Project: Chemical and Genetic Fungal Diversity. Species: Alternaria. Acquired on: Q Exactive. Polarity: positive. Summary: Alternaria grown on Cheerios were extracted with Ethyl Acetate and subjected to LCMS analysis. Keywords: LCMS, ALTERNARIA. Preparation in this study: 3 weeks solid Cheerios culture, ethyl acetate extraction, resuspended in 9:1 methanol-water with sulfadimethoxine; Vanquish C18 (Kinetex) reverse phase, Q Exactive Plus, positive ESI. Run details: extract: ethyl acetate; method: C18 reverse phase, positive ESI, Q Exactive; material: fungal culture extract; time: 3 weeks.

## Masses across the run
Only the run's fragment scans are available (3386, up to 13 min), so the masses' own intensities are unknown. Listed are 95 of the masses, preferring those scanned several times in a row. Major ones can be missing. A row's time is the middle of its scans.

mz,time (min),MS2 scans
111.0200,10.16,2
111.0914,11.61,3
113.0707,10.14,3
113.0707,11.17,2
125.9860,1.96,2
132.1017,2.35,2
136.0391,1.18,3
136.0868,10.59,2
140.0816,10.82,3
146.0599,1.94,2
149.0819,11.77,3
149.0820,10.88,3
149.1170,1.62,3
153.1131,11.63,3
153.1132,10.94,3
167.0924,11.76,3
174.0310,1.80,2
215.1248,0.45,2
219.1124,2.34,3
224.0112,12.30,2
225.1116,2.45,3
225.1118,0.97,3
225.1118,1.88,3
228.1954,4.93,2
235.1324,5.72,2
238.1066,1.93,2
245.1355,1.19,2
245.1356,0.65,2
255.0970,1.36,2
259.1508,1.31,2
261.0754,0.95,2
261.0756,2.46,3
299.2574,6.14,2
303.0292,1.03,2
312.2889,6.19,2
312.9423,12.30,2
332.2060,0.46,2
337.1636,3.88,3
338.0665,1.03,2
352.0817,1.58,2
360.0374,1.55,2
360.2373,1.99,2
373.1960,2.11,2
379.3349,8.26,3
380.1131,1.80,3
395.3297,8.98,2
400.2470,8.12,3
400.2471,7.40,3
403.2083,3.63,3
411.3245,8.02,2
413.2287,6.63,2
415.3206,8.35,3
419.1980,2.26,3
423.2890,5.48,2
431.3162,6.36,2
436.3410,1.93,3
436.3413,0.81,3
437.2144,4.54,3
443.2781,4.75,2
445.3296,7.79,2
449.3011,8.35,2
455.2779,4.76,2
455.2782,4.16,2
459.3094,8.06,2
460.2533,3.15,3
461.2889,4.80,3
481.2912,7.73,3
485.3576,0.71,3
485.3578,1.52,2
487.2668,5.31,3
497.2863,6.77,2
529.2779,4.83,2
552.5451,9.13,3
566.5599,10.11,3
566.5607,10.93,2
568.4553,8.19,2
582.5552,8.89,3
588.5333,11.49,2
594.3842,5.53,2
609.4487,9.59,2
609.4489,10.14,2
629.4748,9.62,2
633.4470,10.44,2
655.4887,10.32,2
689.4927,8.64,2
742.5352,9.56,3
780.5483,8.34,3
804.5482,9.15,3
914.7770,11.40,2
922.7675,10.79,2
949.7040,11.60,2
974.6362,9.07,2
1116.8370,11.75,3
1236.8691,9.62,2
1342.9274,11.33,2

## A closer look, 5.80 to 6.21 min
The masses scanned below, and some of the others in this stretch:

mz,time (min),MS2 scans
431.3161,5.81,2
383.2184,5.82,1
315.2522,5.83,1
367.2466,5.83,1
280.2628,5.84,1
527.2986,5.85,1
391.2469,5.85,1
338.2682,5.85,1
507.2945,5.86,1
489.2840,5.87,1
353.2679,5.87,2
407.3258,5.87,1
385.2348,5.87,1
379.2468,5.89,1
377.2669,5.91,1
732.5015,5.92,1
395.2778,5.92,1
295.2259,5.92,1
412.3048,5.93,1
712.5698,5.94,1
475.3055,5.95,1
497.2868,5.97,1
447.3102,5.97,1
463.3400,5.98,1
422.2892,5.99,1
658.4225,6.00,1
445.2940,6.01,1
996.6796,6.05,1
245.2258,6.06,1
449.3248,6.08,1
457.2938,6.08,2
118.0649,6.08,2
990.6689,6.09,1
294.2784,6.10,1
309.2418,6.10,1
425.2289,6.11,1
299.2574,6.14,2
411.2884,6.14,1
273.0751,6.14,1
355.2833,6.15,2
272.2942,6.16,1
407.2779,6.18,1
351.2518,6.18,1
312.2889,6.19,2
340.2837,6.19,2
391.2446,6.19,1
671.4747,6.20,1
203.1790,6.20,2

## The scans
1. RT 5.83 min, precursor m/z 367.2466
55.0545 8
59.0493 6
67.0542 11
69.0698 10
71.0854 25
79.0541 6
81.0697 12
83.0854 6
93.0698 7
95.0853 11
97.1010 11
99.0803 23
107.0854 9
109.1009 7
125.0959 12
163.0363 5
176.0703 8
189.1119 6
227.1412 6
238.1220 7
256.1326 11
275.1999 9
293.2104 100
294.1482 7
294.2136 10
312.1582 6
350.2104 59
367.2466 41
Ion formula C21H35O5+; adduct and structure open. (p = 0.96).
Assigned peaks:
367.2466: C21H35O5+ (precursor)
293.2104: C18H29O3+ loss of C3H6O2
275.1999: C18H27O2+ loss of C3H8O3
189.1119: C9H17O4+ loss of C12H18O
125.0959: C8H13O+
109.1009: C8H13+
107.0854: C8H11+
99.0803: C6H11O+
97.1010: C7H13+
95.0853: C7H11+
93.0698: C7H9+
83.0854: C6H11+
81.0697: C6H9+
79.0541: C6H7+
71.0854: C5H11+
69.0698: C5H9+
67.0542: C5H7+
59.0493: C3H7O+
55.0545: C4H7+

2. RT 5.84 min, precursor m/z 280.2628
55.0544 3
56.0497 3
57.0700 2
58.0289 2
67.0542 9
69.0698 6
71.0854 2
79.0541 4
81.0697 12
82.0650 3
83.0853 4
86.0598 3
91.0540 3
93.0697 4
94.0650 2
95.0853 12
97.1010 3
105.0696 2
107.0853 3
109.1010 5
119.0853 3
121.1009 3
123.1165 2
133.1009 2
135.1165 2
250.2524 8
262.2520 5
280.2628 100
Ion formula C18H34NO+; adduct and structure open. (p = 0.99).
Assigned peaks:
280.2628: C18H34NO+ (precursor)
262.2520: C18H32N+ loss of H2O
250.2524: C17H32N+ loss of CH2O
135.1165: C10H15+ loss of C8H19NO
119.0853: C9H11+
109.1010: C8H13+ loss of C10H21NO
107.0853: C8H11+ loss of C10H23NO
105.0696: C8H9+
97.1010: C7H13+ loss of C11H21NO
95.0853: C7H11+ loss of C11H23NO
94.0650: C6H8N+ loss of C12H26O
93.0697: C7H9+ loss of C11H25NO
91.0540: C7H7+
86.0598: C4H8NO+ loss of C14H26
83.0853: C6H11+ loss of C12H23NO
82.0650: C5H8N+ loss of C13H26O
81.0697: C6H9+ loss of C12H25NO
79.0541: C6H7+
71.0854: C5H11+
69.0698: C5H9+
67.0542: C5H7+
58.0289: C2H4NO+
57.0700: C4H9+
56.0497: C3H6N+
55.0544: C4H7+

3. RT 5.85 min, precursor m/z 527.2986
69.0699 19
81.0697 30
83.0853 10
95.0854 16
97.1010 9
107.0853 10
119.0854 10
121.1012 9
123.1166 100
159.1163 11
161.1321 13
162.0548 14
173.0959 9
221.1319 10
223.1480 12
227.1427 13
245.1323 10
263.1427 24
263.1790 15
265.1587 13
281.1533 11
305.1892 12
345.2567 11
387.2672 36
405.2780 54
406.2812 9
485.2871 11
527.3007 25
Ion formula C31H43O7+; adduct and structure open. (p = 0.91).
Assigned peaks:
527.3007: C31H43O7+ (precursor)
485.2871: C29H41O6+ loss of C2H2O
405.2780: C28H37O2+ loss of C3H6O5
387.2672: C28H35O+ loss of C3H8O6
345.2567: C26H33+ loss of C5H10O7
305.1892: C22H25O+
281.1533: C19H21O2+
265.1587: C19H21O+
263.1790: C20H23+
263.1427: C19H19O+
245.1323: C19H17+
227.1427: C16H19O+
223.1480: C17H19+
221.1319: C17H17+
173.0959: C12H13O+
161.1321: C12H17+
159.1163: C12H15+
119.0854: C9H11+
107.0853: C8H11+
97.1010: C7H13+
95.0854: C7H11+
83.0853: C6H11+
81.0697: C6H9+
69.0699: C5H9+

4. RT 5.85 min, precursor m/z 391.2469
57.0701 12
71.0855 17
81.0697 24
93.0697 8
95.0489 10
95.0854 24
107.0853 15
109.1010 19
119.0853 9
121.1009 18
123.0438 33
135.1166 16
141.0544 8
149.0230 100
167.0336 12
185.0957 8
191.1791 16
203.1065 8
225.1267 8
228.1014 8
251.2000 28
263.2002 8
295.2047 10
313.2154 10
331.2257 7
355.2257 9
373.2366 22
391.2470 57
Ion formula C23H35O5+; adduct and structure open. (p = 1.00). Likely class: Prenol lipids.
Assigned peaks:
391.2470: C23H35O5+ (precursor)
373.2366: C23H33O4+ loss of H2O
355.2257: C23H31O3+ loss of 2 H2O
331.2257: C21H31O3+ loss of C2H4O2
313.2154: C21H29O2+ loss of C2H6O3
295.2047: C21H27O+
263.2002: C17H27O2+ loss of C6H8O3
251.2000: C16H27O2+ loss of C7H8O3
203.1065: C13H15O2+ loss of C10H20O3
191.1791: C14H23+
185.0957: C13H13O+
167.0336: C8H7O4+
149.0230: C8H5O3+
141.0544: C7H9O3+
135.1166: C10H15+
123.0438: C7H7O2+
119.0853: C9H11+
109.1010: C8H13+
107.0853: C8H11+
95.0854: C7H11+
95.0489: C6H7O+
93.0697: C7H9+
81.0697: C6H9+
71.0855: C5H11+
57.0701: C4H9+

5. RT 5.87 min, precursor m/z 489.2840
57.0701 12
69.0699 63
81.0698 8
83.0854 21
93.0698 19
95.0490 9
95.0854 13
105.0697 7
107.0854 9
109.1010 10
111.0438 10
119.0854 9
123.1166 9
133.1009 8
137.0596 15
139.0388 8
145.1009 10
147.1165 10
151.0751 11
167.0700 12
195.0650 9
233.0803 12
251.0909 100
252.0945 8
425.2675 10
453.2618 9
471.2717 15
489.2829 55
Ion formula C28H41O7+; adduct and structure open. (p = 0.99).
Assigned peaks:
489.2829: C28H41O7+ (precursor)
471.2717: C28H39O6+ loss of H2O
453.2618: C28H37O5+ loss of 2 H2O
425.2675: C27H37O4+ loss of CH2O2 + H2O
251.0909: C13H15O5+
233.0803: C13H13O4+
195.0650: C10H11O4+
167.0700: C9H11O3+
151.0751: C9H11O2+
147.1165: C11H15+
145.1009: C11H13+
139.0388: C7H7O3+
137.0596: C8H9O2+
119.0854: C9H11+
111.0438: C6H7O2+
109.1010: C8H13+
107.0854: C8H11+
105.0697: C8H9+
95.0854: C7H11+
95.0490: C6H7O+
93.0698: C7H9+
83.0854: C6H11+
81.0698: C6H9+
69.0699: C5H9+
57.0701: C4H9+

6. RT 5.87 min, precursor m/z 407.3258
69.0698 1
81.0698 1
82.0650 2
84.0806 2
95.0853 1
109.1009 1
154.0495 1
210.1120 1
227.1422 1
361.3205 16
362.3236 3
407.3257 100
C24H43N2O3+; most likely C24H42N2O3 as [M+H]+. No structure assigned. (p = 0.83).
Assigned peaks:
407.3257: C24H43N2O3+ (precursor)
361.3205: C23H41N2O+ loss of CH2O2
210.1120: C11H16NO3+ loss of C13H27N
154.0495: C7H8NO3+
109.1009: C8H13+
95.0853: C7H11+
84.0806: C5H10N+
82.0650: C5H8N+
81.0698: C6H9+

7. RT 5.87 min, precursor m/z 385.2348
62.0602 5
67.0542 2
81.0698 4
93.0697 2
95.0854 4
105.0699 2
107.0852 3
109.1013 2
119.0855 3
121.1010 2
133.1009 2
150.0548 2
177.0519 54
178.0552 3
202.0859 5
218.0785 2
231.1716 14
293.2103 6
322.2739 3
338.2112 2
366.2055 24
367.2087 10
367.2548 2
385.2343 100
C22H34NaO4+; most likely C22H34O4 as [M+Na]+. No structure assigned. (p = 0.93). Likely class: Prenol lipids.
Assigned peaks:
385.2343: C22H34NaO4+ (precursor)
293.2103: C18H29O3+ loss of C4H5NaO
231.1716: C14H24NaO+ loss of C8H10O3
177.0519: C8H10NaO3+
119.0855: C9H11+
107.0852: C8H11+
95.0854: C7H11+
93.0697: C7H9+
81.0698: C6H9+

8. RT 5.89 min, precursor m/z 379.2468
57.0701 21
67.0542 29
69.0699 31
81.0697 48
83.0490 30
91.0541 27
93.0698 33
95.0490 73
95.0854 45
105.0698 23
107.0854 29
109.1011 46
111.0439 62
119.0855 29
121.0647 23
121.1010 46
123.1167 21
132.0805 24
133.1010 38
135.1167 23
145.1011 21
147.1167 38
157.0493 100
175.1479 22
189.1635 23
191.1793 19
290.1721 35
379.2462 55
Ion formula C22H35O5+; adduct and structure open. (p = 1.00).
Assigned peaks:
379.2462: C22H35O5+ (precursor)
191.1793: C14H23+ loss of C8H12O5
189.1635: C14H21+ loss of C8H14O5
175.1479: C13H19+
157.0493: C7H9O4+
147.1167: C11H15+
145.1011: C11H13+
135.1167: C10H15+
121.0647: C8H9O+
119.0855: C9H11+
111.0439: C6H7O2+
109.1011: C8H13+
107.0854: C8H11+
105.0698: C8H9+
95.0854: C7H11+
95.0490: C6H7O+
93.0698: C7H9+
91.0541: C7H7+
83.0490: C5H7O+
81.0697: C6H9+
69.0699: C5H9+
67.0542: C5H7+
57.0701: C4H9+

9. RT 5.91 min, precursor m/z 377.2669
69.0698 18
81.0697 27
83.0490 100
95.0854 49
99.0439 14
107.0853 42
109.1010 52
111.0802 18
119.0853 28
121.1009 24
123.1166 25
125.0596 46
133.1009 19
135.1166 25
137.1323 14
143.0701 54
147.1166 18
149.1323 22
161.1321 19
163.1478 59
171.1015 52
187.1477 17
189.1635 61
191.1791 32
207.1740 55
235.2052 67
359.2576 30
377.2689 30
Level 4: C23H37O4+.
Assigned peaks:
377.2689: C23H37O4+ (precursor)
359.2576: C23H35O3+ loss of H2O
235.2052: C16H27O+ loss of C7H10O3
207.1740: C14H23O+ loss of C9H14O3
191.1791: C14H23+ loss of C9H14O4
189.1635: C14H21+ loss of C9H16O4
187.1477: C14H19+ loss of C9H18O4
171.1015: C9H15O3+
163.1478: C12H19+
161.1321: C12H17+
149.1323: C11H17+
147.1166: C11H15+
143.0701: C7H11O3+
137.1323: C10H17+
135.1166: C10H15+
125.0596: C7H9O2+
119.0853: C9H11+
111.0802: C7H11O+
109.1010: C8H13+
107.0853: C8H11+
99.0439: C5H7O2+
95.0854: C7H11+
83.0490: C5H7O+
81.0697: C6H9+
69.0698: C5H9+

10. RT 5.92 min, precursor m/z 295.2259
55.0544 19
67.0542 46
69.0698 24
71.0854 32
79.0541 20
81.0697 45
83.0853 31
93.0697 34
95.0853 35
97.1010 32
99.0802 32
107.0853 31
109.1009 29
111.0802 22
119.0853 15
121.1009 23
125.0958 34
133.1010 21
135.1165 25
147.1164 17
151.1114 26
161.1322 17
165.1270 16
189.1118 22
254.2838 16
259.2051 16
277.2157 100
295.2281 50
[M+H]+ of FA 18:3;O, C18H30O3; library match, given at the level the spectrum supports. Class: fatty acid.
Assigned peaks:
295.2281: C18H31O3+ (precursor)
277.2157: C18H29O2+ loss of H2O
165.1270: C11H17O+ loss of C7H14O2
161.1322: C12H17+ loss of C6H14O3
151.1114: C10H15O+ loss of C8H16O2
147.1164: C11H15+ loss of C7H16O3
135.1165: C10H15+ loss of C8H16O3
125.0958: C8H13O+ loss of C10H18O2
119.0853: C9H11+ loss of C9H20O3
109.1009: C8H13+ loss of C10H18O3
107.0853: C8H11+ loss of C10H20O3
99.0802: C6H11O+ loss of C12H20O2
97.1010: C7H13+ loss of C11H18O3
95.0853: C7H11+
93.0697: C7H9+
83.0853: C6H11+
81.0697: C6H9+
79.0541: C6H7+
71.0854: C5H11+
69.0698: C5H9+
67.0542: C5H7+
55.0544: C4H7+

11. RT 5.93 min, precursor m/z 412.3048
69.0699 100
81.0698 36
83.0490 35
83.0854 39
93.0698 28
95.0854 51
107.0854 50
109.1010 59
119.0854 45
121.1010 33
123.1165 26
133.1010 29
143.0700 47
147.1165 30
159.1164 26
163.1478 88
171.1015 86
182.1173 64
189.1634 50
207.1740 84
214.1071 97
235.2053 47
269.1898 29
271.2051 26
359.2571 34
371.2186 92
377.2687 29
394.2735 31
Ion formula C23H42NO5+; adduct and structure open. (p = 0.98).
Assigned peaks:
377.2687: C23H37O4+ loss of H2O + NH3
359.2571: C23H35O3+ loss of 2 H2O + NH3
235.2053: C16H27O+ loss of C7H15NO4
214.1071: C10H16NO4+ loss of C13H26O
207.1740: C14H23O+
189.1634: C14H21+
182.1173: C10H16NO2+
171.1015: C9H15O3+
163.1478: C12H19+
159.1164: C12H15+
147.1165: C11H15+
143.0700: C7H11O3+
119.0854: C9H11+
109.1010: C8H13+
107.0854: C8H11+
95.0854: C7H11+
93.0698: C7H9+
83.0854: C6H11+
83.0490: C5H7O+
81.0698: C6H9+
69.0699: C5H9+

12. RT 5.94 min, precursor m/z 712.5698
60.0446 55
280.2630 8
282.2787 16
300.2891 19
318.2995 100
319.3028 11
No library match. Ranked ion formulas (unconfirmed): C41H78NO8+ 0.79. The first would be C41H77NO8 as [M+H]+. Under C41H78NO8+: peaks explained: 318.2995 C18H40NO3+, 300.2891 C18H38NO2+, 282.2787 C18H36NO+, 280.2630 C18H34NO+, 60.0446 C2H6NO+.

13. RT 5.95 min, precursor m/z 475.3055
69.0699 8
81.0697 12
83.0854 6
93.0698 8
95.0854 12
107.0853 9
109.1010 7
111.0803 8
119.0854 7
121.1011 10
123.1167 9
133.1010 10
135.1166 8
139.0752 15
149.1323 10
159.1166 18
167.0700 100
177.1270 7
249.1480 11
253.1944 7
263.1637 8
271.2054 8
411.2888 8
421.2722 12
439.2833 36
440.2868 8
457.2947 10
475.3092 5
Ion formula C28H43O6+; adduct and structure open. (p = 1.00).
Assigned peaks:
475.3092: C28H43O6+ (precursor)
457.2947: C28H41O5+ loss of H2O
439.2833: C28H39O4+ loss of 2 H2O
421.2722: C28H37O3+ loss of 3 H2O
411.2888: C27H39O3+ loss of CH2O2 + H2O
271.2054: C19H27O+
263.1637: C16H23O3+
253.1944: C19H25+
249.1480: C15H21O3+
177.1270: C12H17O+
167.0700: C9H11O3+
159.1166: C12H15+
149.1323: C11H17+
139.0752: C8H11O2+
135.1166: C10H15+
119.0854: C9H11+
111.0803: C7H11O+
109.1010: C8H13+
107.0853: C8H11+
95.0854: C7H11+
93.0698: C7H9+
83.0854: C6H11+
81.0697: C6H9+
69.0699: C5H9+

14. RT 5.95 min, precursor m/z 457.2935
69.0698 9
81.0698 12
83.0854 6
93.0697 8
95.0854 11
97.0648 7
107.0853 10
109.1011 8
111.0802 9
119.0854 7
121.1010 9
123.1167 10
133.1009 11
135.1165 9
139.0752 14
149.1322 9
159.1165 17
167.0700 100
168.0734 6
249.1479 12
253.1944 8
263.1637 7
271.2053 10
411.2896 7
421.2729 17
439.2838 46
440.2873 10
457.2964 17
Ion formula C28H41O5+; adduct and structure open. (p = 1.00).
Assigned peaks:
457.2964: C28H41O5+ (precursor)
439.2838: C28H39O4+ loss of H2O
421.2729: C28H37O3+ loss of 2 H2O
411.2896: C27H39O3+ loss of CH2O2
271.2053: C19H27O+ loss of C9H14O4
263.1637: C16H23O3+ loss of C12H18O2
253.1944: C19H25+
249.1479: C15H21O3+
167.0700: C9H11O3+
159.1165: C12H15+
149.1322: C11H17+
139.0752: C8H11O2+
135.1165: C10H15+
119.0854: C9H11+
111.0802: C7H11O+
109.1011: C8H13+
107.0853: C8H11+
97.0648: C6H9O+
95.0854: C7H11+
93.0697: C7H9+
83.0854: C6H11+
81.0698: C6H9+
69.0698: C5H9+

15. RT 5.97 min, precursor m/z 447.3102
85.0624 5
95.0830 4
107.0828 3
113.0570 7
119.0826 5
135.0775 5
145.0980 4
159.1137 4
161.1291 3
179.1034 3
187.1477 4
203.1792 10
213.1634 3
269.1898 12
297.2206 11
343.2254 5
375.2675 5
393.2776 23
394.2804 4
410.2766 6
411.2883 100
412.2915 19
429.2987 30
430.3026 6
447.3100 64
Ion formula C27H43O5+; adduct and structure open. (p = 1.00).
Assigned peaks:
447.3100: C27H43O5+ (precursor)
429.2987: C27H41O4+ loss of H2O
411.2883: C27H39O3+ loss of 2 H2O
393.2776: C27H37O2+ loss of 3 H2O
375.2675: C27H35O+
343.2254: C22H31O3+ loss of C5H12O2
297.2206: C21H29O+ loss of C6H14O4
269.1898: C19H25O+ loss of C8H18O4
203.1792: C15H23+
187.1477: C14H19+

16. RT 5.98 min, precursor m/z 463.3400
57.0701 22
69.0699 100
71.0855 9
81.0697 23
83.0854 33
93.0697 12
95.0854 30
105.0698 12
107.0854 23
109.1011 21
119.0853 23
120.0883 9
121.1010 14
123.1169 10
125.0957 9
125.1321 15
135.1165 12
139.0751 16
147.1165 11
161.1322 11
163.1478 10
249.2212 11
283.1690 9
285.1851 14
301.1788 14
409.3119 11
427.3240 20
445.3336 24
Ion formula C28H47O5+; adduct and structure open. (p = 1.00). Likely class: Steroids and steroid derivatives.
Assigned peaks:
249.2212: C17H29O+
163.1478: C12H19+
161.1322: C12H17+
147.1165: C11H15+
139.0751: C8H11O2+
135.1165: C10H15+
125.1321: C9H17+
125.0957: C8H13O+
119.0853: C9H11+
109.1011: C8H13+
107.0854: C8H11+
105.0698: C8H9+
95.0854: C7H11+
93.0697: C7H9+
83.0854: C6H11+
81.0697: C6H9+
71.0855: C5H11+
69.0699: C5H9+
57.0701: C4H9+

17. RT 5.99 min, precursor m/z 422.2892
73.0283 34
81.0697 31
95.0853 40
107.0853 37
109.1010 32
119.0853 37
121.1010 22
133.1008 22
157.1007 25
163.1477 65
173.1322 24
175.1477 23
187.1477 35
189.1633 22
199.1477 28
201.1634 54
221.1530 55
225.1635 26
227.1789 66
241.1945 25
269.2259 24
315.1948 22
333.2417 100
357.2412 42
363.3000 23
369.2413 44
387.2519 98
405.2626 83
C24H40NO5+; most likely C24H36O5 as [M+NH4]+. No structure assigned. (p = 0.95).
Assigned peaks:
405.2626: C24H37O5+ loss of NH3
387.2519: C24H35O4+ loss of H2O + NH3
369.2413: C24H33O3+ loss of 2 H2O + NH3
357.2412: C23H33O3+
333.2417: C21H33O3+ loss of C3H7NO2
269.2259: C20H29+ loss of C4H11NO5
241.1945: C18H25+ loss of C6H15NO5
227.1789: C17H23+ loss of C7H17NO5
225.1635: C17H21+
221.1530: C14H21O2+
201.1634: C15H21+
199.1477: C15H19+
189.1633: C14H21+
187.1477: C14H19+
175.1477: C13H19+
173.1322: C13H17+
163.1477: C12H19+
157.1007: C12H13+
119.0853: C9H11+
109.1010: C8H13+
107.0853: C8H11+
95.0853: C7H11+
81.0697: C6H9+
73.0283: C3H5O2+

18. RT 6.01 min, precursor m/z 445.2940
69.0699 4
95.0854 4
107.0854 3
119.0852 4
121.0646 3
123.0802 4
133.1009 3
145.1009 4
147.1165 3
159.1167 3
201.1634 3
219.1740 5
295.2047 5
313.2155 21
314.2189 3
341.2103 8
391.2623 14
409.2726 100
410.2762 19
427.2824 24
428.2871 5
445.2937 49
Ion formula C27H41O5+; adduct and structure open. (p = 1.00).
Assigned peaks:
445.2937: C27H41O5+ (precursor)
427.2824: C27H39O4+ loss of H2O
409.2726: C27H37O3+ loss of 2 H2O
391.2623: C27H35O2+ loss of 3 H2O
341.2103: C22H29O3+ loss of C5H12O2
313.2155: C21H29O2+ loss of C6H12O3
295.2047: C21H27O+ loss of C6H14O4
219.1740: C15H23O+
69.0699: C5H9+

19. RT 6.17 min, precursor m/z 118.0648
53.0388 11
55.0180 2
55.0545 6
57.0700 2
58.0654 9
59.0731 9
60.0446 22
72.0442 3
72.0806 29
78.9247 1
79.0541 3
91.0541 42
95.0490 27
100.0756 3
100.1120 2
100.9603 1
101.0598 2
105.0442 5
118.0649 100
Tentative composition C8H8N+.

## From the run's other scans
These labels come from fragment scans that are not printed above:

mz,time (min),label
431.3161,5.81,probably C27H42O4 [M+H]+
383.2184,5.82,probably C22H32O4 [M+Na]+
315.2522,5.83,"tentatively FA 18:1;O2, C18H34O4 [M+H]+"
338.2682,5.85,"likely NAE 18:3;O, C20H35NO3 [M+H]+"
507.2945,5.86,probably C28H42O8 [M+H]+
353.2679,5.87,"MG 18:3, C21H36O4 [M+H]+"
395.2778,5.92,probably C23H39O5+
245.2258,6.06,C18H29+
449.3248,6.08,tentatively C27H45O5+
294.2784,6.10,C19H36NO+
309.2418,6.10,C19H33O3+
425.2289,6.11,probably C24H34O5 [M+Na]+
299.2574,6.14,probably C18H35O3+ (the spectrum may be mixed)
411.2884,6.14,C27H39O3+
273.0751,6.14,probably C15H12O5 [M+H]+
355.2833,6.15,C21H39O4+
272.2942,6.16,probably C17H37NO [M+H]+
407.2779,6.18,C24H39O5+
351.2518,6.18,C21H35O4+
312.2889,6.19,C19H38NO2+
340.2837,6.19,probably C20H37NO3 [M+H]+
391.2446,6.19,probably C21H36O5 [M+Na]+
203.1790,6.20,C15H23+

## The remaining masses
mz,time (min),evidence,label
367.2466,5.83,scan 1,C21H35O5+
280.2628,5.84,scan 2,C18H34NO+
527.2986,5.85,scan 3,C31H43O7+
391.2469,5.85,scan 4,C23H35O5+
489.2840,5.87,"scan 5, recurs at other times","C28H41O7+ (perhaps background, or a peak's tail)"
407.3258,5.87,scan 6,probably C24H42N2O3 [M+H]+
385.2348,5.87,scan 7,probably C22H34O4 [M+Na]+
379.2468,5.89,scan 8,C22H35O5+
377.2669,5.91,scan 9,C23H37O4+
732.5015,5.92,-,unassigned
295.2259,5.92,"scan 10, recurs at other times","putatively FA 18:3;O, C18H30O3 [M+H]+ (perhaps background, or a peak's tail)"
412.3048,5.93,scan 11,C23H42NO5+
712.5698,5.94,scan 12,unassigned
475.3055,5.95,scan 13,C28H43O6+
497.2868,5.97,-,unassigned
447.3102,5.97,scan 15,C27H43O5+
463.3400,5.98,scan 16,C28H47O5+
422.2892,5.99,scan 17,probably C24H36O5 [M+NH4]+
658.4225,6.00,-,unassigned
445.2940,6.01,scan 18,C27H41O5+
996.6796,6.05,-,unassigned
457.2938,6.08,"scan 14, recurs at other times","C28H41O5+ (perhaps background, or a peak's tail)"
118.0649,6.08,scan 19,tentatively C8H8N+
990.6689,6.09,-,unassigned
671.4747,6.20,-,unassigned